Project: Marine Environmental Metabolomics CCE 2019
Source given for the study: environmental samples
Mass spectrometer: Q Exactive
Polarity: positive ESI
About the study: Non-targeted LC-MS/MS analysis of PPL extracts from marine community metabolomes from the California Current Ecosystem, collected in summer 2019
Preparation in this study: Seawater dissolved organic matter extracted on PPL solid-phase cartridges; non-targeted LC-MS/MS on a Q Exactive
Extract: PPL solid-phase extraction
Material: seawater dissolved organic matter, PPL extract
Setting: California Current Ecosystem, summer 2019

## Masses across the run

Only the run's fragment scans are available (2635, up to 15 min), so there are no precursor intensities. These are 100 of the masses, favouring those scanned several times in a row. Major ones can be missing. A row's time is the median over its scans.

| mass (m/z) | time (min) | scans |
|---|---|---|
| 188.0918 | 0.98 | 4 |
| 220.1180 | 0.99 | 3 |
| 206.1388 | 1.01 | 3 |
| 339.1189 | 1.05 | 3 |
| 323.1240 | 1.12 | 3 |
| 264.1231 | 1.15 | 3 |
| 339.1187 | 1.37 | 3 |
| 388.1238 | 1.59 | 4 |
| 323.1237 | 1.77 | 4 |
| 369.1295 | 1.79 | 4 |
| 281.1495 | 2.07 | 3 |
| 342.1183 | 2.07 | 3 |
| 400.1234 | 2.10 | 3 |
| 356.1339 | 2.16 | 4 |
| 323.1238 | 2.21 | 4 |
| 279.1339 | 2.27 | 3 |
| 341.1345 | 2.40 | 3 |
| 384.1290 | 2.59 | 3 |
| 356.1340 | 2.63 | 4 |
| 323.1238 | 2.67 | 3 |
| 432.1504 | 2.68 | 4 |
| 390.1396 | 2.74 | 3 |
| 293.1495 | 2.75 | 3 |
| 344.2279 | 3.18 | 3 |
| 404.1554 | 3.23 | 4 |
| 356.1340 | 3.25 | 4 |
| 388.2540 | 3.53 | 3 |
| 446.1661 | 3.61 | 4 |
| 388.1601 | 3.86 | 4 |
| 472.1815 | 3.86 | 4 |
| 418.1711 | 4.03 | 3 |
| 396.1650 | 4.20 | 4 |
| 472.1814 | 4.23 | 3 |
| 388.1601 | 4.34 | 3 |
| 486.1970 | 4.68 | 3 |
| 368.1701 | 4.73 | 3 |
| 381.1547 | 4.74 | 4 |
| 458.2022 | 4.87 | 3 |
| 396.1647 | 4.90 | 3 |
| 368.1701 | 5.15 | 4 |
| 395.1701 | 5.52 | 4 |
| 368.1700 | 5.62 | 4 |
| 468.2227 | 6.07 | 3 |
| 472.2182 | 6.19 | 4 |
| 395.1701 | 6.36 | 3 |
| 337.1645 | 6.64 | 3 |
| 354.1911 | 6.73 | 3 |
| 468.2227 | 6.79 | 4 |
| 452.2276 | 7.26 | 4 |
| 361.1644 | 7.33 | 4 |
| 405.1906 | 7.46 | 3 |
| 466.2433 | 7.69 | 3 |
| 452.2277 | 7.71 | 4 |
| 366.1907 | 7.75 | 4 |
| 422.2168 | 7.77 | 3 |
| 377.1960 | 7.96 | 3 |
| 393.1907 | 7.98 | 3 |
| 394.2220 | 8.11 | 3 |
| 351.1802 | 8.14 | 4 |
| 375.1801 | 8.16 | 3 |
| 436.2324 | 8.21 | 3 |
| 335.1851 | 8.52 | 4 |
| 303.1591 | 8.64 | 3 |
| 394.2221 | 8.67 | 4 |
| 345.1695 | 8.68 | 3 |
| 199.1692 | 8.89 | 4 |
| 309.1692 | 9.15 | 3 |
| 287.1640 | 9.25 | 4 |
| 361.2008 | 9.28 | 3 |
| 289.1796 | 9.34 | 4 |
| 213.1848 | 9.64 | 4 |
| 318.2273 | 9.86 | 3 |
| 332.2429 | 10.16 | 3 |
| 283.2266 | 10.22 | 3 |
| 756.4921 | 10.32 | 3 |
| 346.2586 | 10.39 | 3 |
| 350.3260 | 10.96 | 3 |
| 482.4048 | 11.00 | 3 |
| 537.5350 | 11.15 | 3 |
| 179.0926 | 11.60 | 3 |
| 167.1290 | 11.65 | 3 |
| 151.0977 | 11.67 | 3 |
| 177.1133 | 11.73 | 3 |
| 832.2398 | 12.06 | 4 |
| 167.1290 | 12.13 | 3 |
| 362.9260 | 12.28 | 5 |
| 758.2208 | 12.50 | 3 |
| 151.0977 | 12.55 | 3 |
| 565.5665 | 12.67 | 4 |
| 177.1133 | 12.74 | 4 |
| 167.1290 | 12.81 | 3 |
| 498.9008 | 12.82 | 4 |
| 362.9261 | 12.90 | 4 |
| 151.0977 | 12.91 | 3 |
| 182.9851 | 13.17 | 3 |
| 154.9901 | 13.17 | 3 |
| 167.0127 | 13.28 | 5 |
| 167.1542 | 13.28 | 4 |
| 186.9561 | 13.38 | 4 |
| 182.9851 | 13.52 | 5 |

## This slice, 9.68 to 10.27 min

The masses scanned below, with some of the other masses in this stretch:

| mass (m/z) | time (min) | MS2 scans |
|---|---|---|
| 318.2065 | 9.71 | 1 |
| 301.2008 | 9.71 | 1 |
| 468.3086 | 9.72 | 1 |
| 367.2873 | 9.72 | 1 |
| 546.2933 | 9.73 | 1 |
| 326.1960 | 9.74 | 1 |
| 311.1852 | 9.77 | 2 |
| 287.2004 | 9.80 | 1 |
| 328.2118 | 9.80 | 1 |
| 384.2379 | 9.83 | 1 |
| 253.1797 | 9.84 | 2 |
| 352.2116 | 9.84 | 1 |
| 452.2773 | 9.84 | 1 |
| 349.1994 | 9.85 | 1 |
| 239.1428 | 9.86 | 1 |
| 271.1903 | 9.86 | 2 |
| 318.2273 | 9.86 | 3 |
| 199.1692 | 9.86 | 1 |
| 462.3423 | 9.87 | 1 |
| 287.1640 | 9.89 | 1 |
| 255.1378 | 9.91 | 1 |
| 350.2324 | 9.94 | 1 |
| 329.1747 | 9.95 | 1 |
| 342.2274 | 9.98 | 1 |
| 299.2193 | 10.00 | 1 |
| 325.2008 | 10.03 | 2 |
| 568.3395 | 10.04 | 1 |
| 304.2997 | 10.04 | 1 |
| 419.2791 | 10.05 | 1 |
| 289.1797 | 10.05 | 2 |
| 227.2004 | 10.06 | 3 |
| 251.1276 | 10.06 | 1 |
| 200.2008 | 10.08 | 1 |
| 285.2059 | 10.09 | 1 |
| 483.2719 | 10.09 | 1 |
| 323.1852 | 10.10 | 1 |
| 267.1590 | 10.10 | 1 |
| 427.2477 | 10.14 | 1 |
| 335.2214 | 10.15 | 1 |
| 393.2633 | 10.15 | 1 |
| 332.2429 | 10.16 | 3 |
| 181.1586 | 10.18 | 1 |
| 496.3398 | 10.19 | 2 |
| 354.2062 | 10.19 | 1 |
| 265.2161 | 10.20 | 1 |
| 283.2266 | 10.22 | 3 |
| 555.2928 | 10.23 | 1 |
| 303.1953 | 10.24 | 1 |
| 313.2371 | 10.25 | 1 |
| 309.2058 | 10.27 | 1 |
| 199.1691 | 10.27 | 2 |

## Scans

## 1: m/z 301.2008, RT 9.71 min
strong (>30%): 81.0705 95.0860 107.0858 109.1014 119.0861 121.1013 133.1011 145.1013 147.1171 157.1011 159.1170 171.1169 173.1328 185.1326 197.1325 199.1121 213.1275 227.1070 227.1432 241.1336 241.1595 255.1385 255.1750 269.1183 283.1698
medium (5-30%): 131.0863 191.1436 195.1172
Tentative composition C16H29O5+. A better scan would help confirm this.
Annotated peaks: 81.0705 C6H9+ | 95.0860 C7H11+ | 107.0858 C8H11+ | 109.1014 C8H13+ | 119.0861 C9H11+ | 121.1013 C9H13+ | 131.0863 C10H11+ | 133.1011 C10H13+ | 147.1171 C11H15+ | 159.1170 C12H15+ | 171.1169 C13H15+ | 173.1328 C13H17+ | 185.1326 C14H17+ | 191.1436 C13H19O+ | 197.1325 C15H17+ | 199.1121 C14H15O+ | 213.1275 C15H17O+

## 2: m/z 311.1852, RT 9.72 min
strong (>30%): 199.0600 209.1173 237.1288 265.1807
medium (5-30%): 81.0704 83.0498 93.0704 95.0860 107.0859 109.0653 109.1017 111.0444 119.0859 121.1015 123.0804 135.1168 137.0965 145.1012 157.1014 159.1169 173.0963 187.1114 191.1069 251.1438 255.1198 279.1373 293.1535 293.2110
Likely formula C17H26O5 ([M+H]+, ion C17H27O5+).
Annotated peaks: 81.0704 C6H9+ | 83.0498 C5H7O+ | 93.0704 C7H9+ | 95.0860 C7H11+ | 107.0859 C8H11+ | 109.0653 C7H9O+ | 109.1017 C8H13+ | 111.0444 C6H7O2+ | 119.0859 C9H11+ | 121.1015 C9H13+ | 123.0804 C8H11O+ | 135.1168 C10H15+ | 137.0965 C9H13O+ | 159.1169 C12H15+ | 191.1069 C12H15O2+ | 199.0600 C9H11O5+ | 209.1173 C12H17O3+ | 265.1807 C16H25O3+ (CH2O2 lost)

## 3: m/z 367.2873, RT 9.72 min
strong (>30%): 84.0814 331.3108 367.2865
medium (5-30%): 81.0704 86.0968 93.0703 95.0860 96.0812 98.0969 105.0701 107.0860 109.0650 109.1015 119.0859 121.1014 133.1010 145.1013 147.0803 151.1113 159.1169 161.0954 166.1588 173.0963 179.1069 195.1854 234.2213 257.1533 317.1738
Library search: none. No formula scored well. By mass alone: 159.1169 C12H15+, 121.1014 C9H13+, 119.0859 C9H11+, 109.1015 C8H13+, 109.0650 C7H9O+, 107.0860 C8H11+, 105.0701 C8H9+, 98.0969 C6H12N+, 96.0812 C6H10N+, 95.0860 C7H11+, 93.0703 C7H9+, 86.0968 C5H12N+, 84.0814 C5H10N+, 81.0704 C6H9+.

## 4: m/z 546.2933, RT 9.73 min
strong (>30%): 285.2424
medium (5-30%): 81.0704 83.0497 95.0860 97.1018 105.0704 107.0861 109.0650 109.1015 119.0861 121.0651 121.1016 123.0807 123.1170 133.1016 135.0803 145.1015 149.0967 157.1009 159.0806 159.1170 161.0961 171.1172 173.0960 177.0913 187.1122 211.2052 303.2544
Tentatively the lipid SQMG 14:0 (C23H44O11S, [M+NH4]+).
Annotated peaks: 81.0704 C6H9+ | 83.0497 C5H7O+ | 95.0860 C7H11+ | 97.1018 C7H13+ | 105.0704 C8H9+ | 107.0861 C8H11+ | 109.0650 C7H9O+ | 109.1015 C8H13+ | 119.0861 C9H11+ | 121.0651 C8H9O+ | 121.1016 C9H13+ | 123.0807 C8H11O+ | 123.1170 C9H15+ | 133.1016 C10H13+ | 135.0803 C9H11O+ | 149.0967 C10H13O+ | 159.0806 C11H11O+ | 159.1170 C12H15+ | 161.0961 C11H13O+ | 171.1172 C13H15+ | 177.0913 C11H13O2+ | 187.1122 C13H15O+ | 285.2424 C17H33O3+ | 303.2544 C17H35O4+

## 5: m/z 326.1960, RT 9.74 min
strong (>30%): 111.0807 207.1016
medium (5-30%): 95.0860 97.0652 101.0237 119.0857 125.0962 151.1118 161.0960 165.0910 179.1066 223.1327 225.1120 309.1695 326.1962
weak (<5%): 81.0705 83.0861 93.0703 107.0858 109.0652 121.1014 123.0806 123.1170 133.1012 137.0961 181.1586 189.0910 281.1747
Likely formula C17H24O5 ([M+NH4]+, ion C17H28NO5+).
Annotated peaks: 95.0860 C7H11+ | 97.0652 C6H9O+ | 101.0237 C4H5O3+ | 107.0858 C8H11+ | 111.0807 C7H11O+ | 119.0857 C9H11+ | 121.1014 C9H13+ | 125.0962 C8H13O+ | 137.0961 C9H13O+ | 151.1118 C10H15O+ | 161.0960 C11H13O+ | 165.0910 C10H13O2+ | 179.1066 C11H15O2+ | 207.1016 C12H15O3+ | 223.1327 C13H19O3+ | 225.1120 C12H17O4+ | 326.1962 C17H28NO5+ (precursor)

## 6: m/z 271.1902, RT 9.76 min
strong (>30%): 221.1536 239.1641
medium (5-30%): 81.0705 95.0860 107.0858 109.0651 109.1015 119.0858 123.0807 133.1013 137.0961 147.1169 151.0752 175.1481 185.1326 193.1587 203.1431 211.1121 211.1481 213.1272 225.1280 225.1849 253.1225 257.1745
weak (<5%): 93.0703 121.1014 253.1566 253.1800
Tentatively the lipid FA 14:2;O2 methyl ester (C15H26O4, [M+H]+).
Annotated peaks: 81.0705 C6H9+ | 93.0703 C7H9+ | 95.0860 C7H11+ | 107.0858 C8H11+ | 109.0651 C7H9O+ | 109.1015 C8H13+ | 119.0858 C9H11+ | 121.1014 C9H13+ | 123.0807 C8H11O+ | 133.1013 C10H13+ | 137.0961 C9H13O+ | 147.1169 C11H15+ | 175.1481 C13H19+ | 185.1326 C14H17+ | 193.1587 C13H21O+ (C2H6O3 lost) | 203.1431 C14H19O+ | 221.1536 C14H21O2+ | 225.1849 C14H25O2+ (CH2O2 lost) | 239.1641 C14H23O3+ (CH4O lost) | 253.1800 C15H25O3+ (H2O lost)

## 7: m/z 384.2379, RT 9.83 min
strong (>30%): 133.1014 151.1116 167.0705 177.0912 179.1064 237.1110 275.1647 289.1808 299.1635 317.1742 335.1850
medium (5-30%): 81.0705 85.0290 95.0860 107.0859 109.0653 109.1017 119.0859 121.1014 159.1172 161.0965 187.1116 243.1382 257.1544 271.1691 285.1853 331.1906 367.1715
Likely formula C20H30O6 ([M+NH4]+, ion C20H34NO6+).
Annotated peaks: 81.0705 C6H9+ | 85.0290 C4H5O2+ | 95.0860 C7H11+ | 107.0859 C8H11+ | 109.0653 C7H9O+ | 109.1017 C8H13+ | 119.0859 C9H11+ | 121.1014 C9H13+ | 133.1014 C10H13+ | 151.1116 C10H15O+ | 159.1172 C12H15+ | 161.0965 C11H13O+ | 167.0705 C9H11O3+ | 177.0912 C11H13O2+ | 179.1064 C11H15O2+ | 187.1116 C13H15O+ | 257.1544 C17H21O2+ | 275.1647 C17H23O3+ | 285.1853 C19H25O2+ | 289.1808 C18H25O3+ | 331.1906 C20H27O4+ (2 H2O + NH3 lost)

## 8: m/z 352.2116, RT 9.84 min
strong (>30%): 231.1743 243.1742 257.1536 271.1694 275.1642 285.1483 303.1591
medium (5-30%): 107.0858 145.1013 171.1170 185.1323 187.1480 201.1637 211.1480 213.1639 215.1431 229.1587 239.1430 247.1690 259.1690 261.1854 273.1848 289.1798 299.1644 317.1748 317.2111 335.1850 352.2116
Likely formula C19H26O5 ([M+NH4]+, ion C19H30NO5+).
Annotated peaks: 107.0858 C8H11+ | 171.1170 C13H15+ | 185.1323 C14H17+ | 187.1480 C14H19+ | 201.1637 C15H21+ | 211.1480 C16H19+ | 213.1639 C16H21+ | 215.1431 C15H19O+ | 229.1587 C16H21O+ | 231.1743 C16H23O+ | 239.1430 C17H19O+ | 257.1536 C17H21O2+ | 261.1854 C17H25O2+ (C2H5NO3 lost) | 271.1694 C18H23O2+ | 275.1642 C17H23O3+ (C2H7NO2 lost) | 289.1798 C18H25O3+ (CH5NO2 lost) | 299.1644 C19H23O3+ (2 H2O + NH3 lost) | 303.1591 C18H23O4+ | 317.1748 C19H25O4+ (H2O + NH3 lost) | 352.2116 C19H30NO5+ (precursor)

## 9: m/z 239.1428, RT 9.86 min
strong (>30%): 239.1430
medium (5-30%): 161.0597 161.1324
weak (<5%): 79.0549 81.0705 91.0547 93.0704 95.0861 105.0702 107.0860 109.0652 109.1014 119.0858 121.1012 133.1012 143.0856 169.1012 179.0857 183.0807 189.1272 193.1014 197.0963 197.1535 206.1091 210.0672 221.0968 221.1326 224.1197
Tentative composition C17H19O+. A better scan would help confirm this.
Annotated peaks: 79.0549 C6H7+ | 81.0705 C6H9+ | 91.0547 C7H7+ | 93.0704 C7H9+ | 95.0861 C7H11+ | 105.0702 C8H9+ | 107.0860 C8H11+ | 109.0652 C7H9O+ | 109.1014 C8H13+ | 119.0858 C9H11+ | 121.1012 C9H13+ | 133.1012 C10H13+ | 143.0856 C11H11+ (C6H8O lost) | 169.1012 C13H13+ (C4H6O lost) | 179.0857 C14H11+ (C3H8O lost) | 183.0807 C13H11O+ (C4H8 lost) | 189.1272 C13H17O+ (C4H2 lost) | 193.1014 C15H13+ (C2H6O lost) | 197.0963 C14H13O+ (C3H6 lost) | 206.1091 C16H14+• | 221.1326 C17H17+ (H2O lost) | 224.1197 C16H16O+• | 239.1430 C17H19O+ (precursor)

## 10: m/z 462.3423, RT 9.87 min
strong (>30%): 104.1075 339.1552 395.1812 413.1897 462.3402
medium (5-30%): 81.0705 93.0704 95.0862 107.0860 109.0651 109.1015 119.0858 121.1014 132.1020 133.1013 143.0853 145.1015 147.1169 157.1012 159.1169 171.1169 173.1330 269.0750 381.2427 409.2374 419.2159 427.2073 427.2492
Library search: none. No formula scored well. By mass alone: 173.1330 C13H17+, 171.1169 C13H15+, 159.1169 C12H15+, 147.1169 C11H15+, 133.1013 C10H13+, 121.1014 C9H13+, 119.0858 C9H11+, 109.1015 C8H13+, 109.0651 C7H9O+, 107.0860 C8H11+, 104.1075 C5H14NO+, 95.0862 C7H11+, 93.0704 C7H9+, 81.0705 C6H9+.

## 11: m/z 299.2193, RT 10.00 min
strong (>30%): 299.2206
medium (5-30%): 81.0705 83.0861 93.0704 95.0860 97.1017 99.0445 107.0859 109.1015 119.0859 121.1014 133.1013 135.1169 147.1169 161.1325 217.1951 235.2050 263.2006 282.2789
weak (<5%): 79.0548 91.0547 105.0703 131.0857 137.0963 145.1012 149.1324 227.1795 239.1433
Likely formula C15H32O4 ([M+Na]+, ion C15H32NaO4+). This ion alone may not settle the call.
Annotated peaks: 79.0548 C6H7+ | 81.0705 C6H9+ | 83.0861 C6H11+ | 91.0547 C7H7+ | 93.0704 C7H9+ | 95.0860 C7H11+ | 97.1017 C7H13+ | 99.0445 C5H7O2+ | 105.0703 C8H9+ | 107.0859 C8H11+ | 109.1015 C8H13+ | 119.0859 C9H11+ | 121.1014 C9H13+ | 133.1013 C10H13+ | 135.1169 C10H15+ | 137.0963 C9H13O+ | 147.1169 C11H15+ | 149.1324 C11H17+ | 161.1325 C12H17+ | 235.2050 C14H28NaO+ (CH2O2 + H2O lost) | 299.2206 C15H32NaO4+ (precursor)

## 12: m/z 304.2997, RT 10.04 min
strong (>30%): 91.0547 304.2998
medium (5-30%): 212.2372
Benzododecinium, CCCCCCCCCCCC[N+](C)(C)Cc1ccccc1 or a close isomer (C21H38N, [M]+). Class: Benzene and substituted derivatives.
Annotated peaks: 91.0547 C7H7+ | 212.2372 C14H30N+ (C7H8 lost) | 304.2998 C21H38N+ (precursor)

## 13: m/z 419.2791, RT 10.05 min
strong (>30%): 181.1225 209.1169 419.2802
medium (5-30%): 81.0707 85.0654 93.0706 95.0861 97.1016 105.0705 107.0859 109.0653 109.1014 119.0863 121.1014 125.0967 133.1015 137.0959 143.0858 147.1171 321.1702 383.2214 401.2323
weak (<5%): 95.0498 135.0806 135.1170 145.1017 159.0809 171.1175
The ion is C25H39O5+.
Annotated peaks: 81.0707 C6H9+ | 85.0654 C5H9O+ | 93.0706 C7H9+ | 95.0498 C6H7O+ | 95.0861 C7H11+ | 97.1016 C7H13+ | 105.0705 C8H9+ | 107.0859 C8H11+ | 109.0653 C7H9O+ | 109.1014 C8H13+ | 119.0863 C9H11+ | 121.1014 C9H13+ | 125.0967 C8H13O+ | 133.1015 C10H13+ | 135.0806 C9H11O+ | 135.1170 C10H15+ | 137.0959 C9H13O+ | 143.0858 C11H11+ | 147.1171 C11H15+ | 159.0809 C11H11O+ | 171.1175 C13H15+ | 181.1225 C11H17O2+ | 321.1702 C18H25O5+ (C7H14 lost) | 419.2802 C25H39O5+ (precursor)

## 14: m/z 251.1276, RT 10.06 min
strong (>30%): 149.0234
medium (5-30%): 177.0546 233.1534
Likely formula C14H18O4 ([M+H]+, ion C14H19O4+). Class: Benzene and substituted derivatives.
Annotated peaks: 149.0234 C8H5O3+ | 177.0546 C10H9O3+ (C4H10O lost)

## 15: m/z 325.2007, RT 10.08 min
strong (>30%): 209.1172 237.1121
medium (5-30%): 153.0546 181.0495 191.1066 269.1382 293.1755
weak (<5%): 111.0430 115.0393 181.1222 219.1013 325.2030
Likely formula C18H28O5 ([M+H]+, ion C18H29O5+).
Annotated peaks: 153.0546 C8H9O3+ | 181.0495 C9H9O4+ | 191.1066 C12H15O2+ | 209.1172 C12H17O3+ | 237.1121 C13H17O4+ (C5H12O lost) | 293.1755 C17H25O4+ (CH4O lost) | 325.2030 C18H29O5+ (precursor)

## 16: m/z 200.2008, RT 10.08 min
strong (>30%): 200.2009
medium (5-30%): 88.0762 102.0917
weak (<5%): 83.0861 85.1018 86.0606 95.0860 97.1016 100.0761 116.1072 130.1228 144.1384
Likely Dodecanamide, CCCCCCCCCCCC(N)=O or a close isomer (C12H25NO, [M+H]+).
Annotated peaks: 83.0861 C6H11+ | 88.0762 C4H10NO+ | 100.0761 C5H10NO+ | 102.0917 C5H12NO+ (C7H14 lost) | 116.1072 C6H14NO+ (C6H12 lost) | 130.1228 C7H16NO+ (C5H10 lost) | 200.2009 C12H26NO+ (precursor)

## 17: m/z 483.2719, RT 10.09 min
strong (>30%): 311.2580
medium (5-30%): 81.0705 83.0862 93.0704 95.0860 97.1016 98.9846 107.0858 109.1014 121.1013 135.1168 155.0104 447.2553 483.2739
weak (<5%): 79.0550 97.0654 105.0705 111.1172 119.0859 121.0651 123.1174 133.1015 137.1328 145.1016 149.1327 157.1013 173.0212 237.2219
The ion is C22H44O9P+.

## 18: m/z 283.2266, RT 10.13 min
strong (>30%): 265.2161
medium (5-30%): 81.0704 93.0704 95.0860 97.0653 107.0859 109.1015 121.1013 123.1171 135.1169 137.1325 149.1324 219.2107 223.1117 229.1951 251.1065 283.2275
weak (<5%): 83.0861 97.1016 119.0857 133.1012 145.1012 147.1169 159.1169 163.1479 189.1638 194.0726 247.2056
The ion is C17H31O3+.

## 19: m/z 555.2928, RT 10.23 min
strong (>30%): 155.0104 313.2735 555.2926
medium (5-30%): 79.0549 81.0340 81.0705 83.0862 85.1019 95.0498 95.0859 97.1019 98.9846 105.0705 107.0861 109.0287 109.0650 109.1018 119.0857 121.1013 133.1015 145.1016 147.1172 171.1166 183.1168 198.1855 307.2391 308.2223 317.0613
Tentative composition C30H44NaO8+.
Annotated peaks: 79.0549 C6H7+ | 81.0340 C5H5O+ | 81.0705 C6H9+ | 83.0862 C6H11+ | 85.1019 C6H13+ | 95.0498 C6H7O+ | 95.0859 C7H11+ | 97.1019 C7H13+ | 105.0705 C8H9+ | 107.0861 C8H11+ | 109.0287 C6H5O2+ | 109.0650 C7H9O+ | 109.1018 C8H13+ | 119.0857 C9H11+ | 121.1013 C9H13+ | 133.1015 C10H13+ | 147.1172 C11H15+ | 171.1166 C13H15+ | 183.1168 C14H15+ | 555.2926 C30H44NaO8+ (precursor)

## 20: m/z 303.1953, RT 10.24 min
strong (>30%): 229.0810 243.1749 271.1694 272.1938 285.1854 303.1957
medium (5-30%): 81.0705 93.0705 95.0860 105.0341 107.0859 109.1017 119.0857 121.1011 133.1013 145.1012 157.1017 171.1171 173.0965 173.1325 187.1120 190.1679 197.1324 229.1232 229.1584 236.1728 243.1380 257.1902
The ion is C19H27O3+.
Annotated peaks: 81.0705 C6H9+ | 93.0705 C7H9+ | 95.0860 C7H11+ | 105.0341 C7H5O+ | 107.0859 C8H11+ | 109.1017 C8H13+ | 119.0857 C9H11+ | 121.1011 C9H13+ | 133.1013 C10H13+ | 171.1171 C13H15+ | 173.1325 C13H17+ | 187.1120 C13H15O+ | 197.1324 C15H17+ | 229.1232 C15H17O2+ (C4H10O lost) | 243.1380 C16H19O2+ (C3H8O lost) | 243.1749 C17H23O+ (C2H4O2 lost) | 257.1902 C18H25O+ (CH2O2 lost) | 271.1694 C18H23O2+ (CH4O lost) | 285.1854 C19H25O2+ (H2O lost) | 303.1957 C19H27O3+ (precursor)

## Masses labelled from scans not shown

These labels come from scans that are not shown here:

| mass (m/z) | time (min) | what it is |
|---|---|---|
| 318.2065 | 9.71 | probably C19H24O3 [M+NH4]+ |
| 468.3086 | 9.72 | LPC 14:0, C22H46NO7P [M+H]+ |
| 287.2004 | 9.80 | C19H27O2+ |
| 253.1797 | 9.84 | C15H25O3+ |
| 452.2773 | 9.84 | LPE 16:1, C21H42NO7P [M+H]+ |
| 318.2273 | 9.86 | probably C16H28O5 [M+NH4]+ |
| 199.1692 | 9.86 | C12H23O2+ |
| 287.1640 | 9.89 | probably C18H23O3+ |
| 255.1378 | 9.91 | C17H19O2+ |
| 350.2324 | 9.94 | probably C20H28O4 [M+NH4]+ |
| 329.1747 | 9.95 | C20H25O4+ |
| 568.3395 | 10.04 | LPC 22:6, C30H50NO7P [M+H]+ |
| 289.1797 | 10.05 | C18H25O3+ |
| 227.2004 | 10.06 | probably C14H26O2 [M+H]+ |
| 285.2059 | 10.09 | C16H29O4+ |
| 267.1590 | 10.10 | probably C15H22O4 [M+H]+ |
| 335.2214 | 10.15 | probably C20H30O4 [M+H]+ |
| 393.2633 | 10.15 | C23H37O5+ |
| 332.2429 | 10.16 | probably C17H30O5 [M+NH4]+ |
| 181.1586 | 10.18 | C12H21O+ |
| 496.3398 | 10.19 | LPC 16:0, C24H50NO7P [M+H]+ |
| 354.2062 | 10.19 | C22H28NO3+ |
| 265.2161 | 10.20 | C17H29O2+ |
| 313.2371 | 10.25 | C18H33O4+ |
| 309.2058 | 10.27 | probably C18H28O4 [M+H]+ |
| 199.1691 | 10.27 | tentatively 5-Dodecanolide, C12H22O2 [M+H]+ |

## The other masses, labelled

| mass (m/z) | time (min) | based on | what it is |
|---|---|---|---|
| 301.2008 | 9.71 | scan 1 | tentatively C16H29O5+ |
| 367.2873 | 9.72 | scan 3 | unknown |
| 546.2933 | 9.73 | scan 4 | tentatively SQMG 14:0, C23H44O11S [M+NH4]+ |
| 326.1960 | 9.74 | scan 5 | probably C17H24O5 [M+NH4]+ |
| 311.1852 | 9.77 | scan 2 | probably C17H26O5 [M+H]+ |
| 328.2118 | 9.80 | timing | probably [M+NH4]+ of the molecule that gives 311.1852 (C17H26O5) |
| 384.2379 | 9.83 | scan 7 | probably C20H30O6 [M+NH4]+ |
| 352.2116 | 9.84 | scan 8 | probably C19H26O5 [M+NH4]+ |
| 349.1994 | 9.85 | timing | probably [M+H-H2O]+ of the molecule that gives 384.2379 (C20H30O6) |
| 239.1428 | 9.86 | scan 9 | tentatively C17H19O+ |
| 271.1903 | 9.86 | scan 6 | tentatively FA 14:2;O2 methyl ester, C15H26O4 [M+H]+ |
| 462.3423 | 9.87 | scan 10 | unknown |
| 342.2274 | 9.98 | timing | probably [M+NH4]+ of the molecule that gives 325.2008 (C18H28O5) |
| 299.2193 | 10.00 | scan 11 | probably C15H32O4 [M+Na]+ |
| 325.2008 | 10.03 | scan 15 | probably C18H28O5 [M+H]+ |
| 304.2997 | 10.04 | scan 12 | Benzododecinium or an isomer, C21H38N [M]+, usually a lab contaminant |
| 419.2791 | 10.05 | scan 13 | C25H39O5+ |
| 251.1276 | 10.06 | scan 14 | probably C14H18O4 [M+H]+ |
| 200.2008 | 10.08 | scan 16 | likely Dodecanamide or an isomer, C12H25NO [M+H]+, usually a lab contaminant |
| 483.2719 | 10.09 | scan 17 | probably C22H44O9P+ |
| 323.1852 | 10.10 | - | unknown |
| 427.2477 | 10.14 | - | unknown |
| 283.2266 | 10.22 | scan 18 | probably C17H31O3+ |
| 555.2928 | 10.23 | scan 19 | tentatively C30H44NaO8+ |
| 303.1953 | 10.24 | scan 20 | C19H27O3+ |

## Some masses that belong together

- At 9.77 min, 2 masses probably come from one molecule, C17H26O5: 311.1852 [M+H]+ and 328.2118 [M+NH4]+.
- At 9.83 min, 2 masses probably come from one molecule, C20H30O6: 384.2379 [M+NH4]+ and 349.1994 [M+H-H2O]+.
- At 10.03 min, 2 masses probably come from one molecule, C18H28O5: 325.2008 [M+H]+ and 342.2274 [M+NH4]+.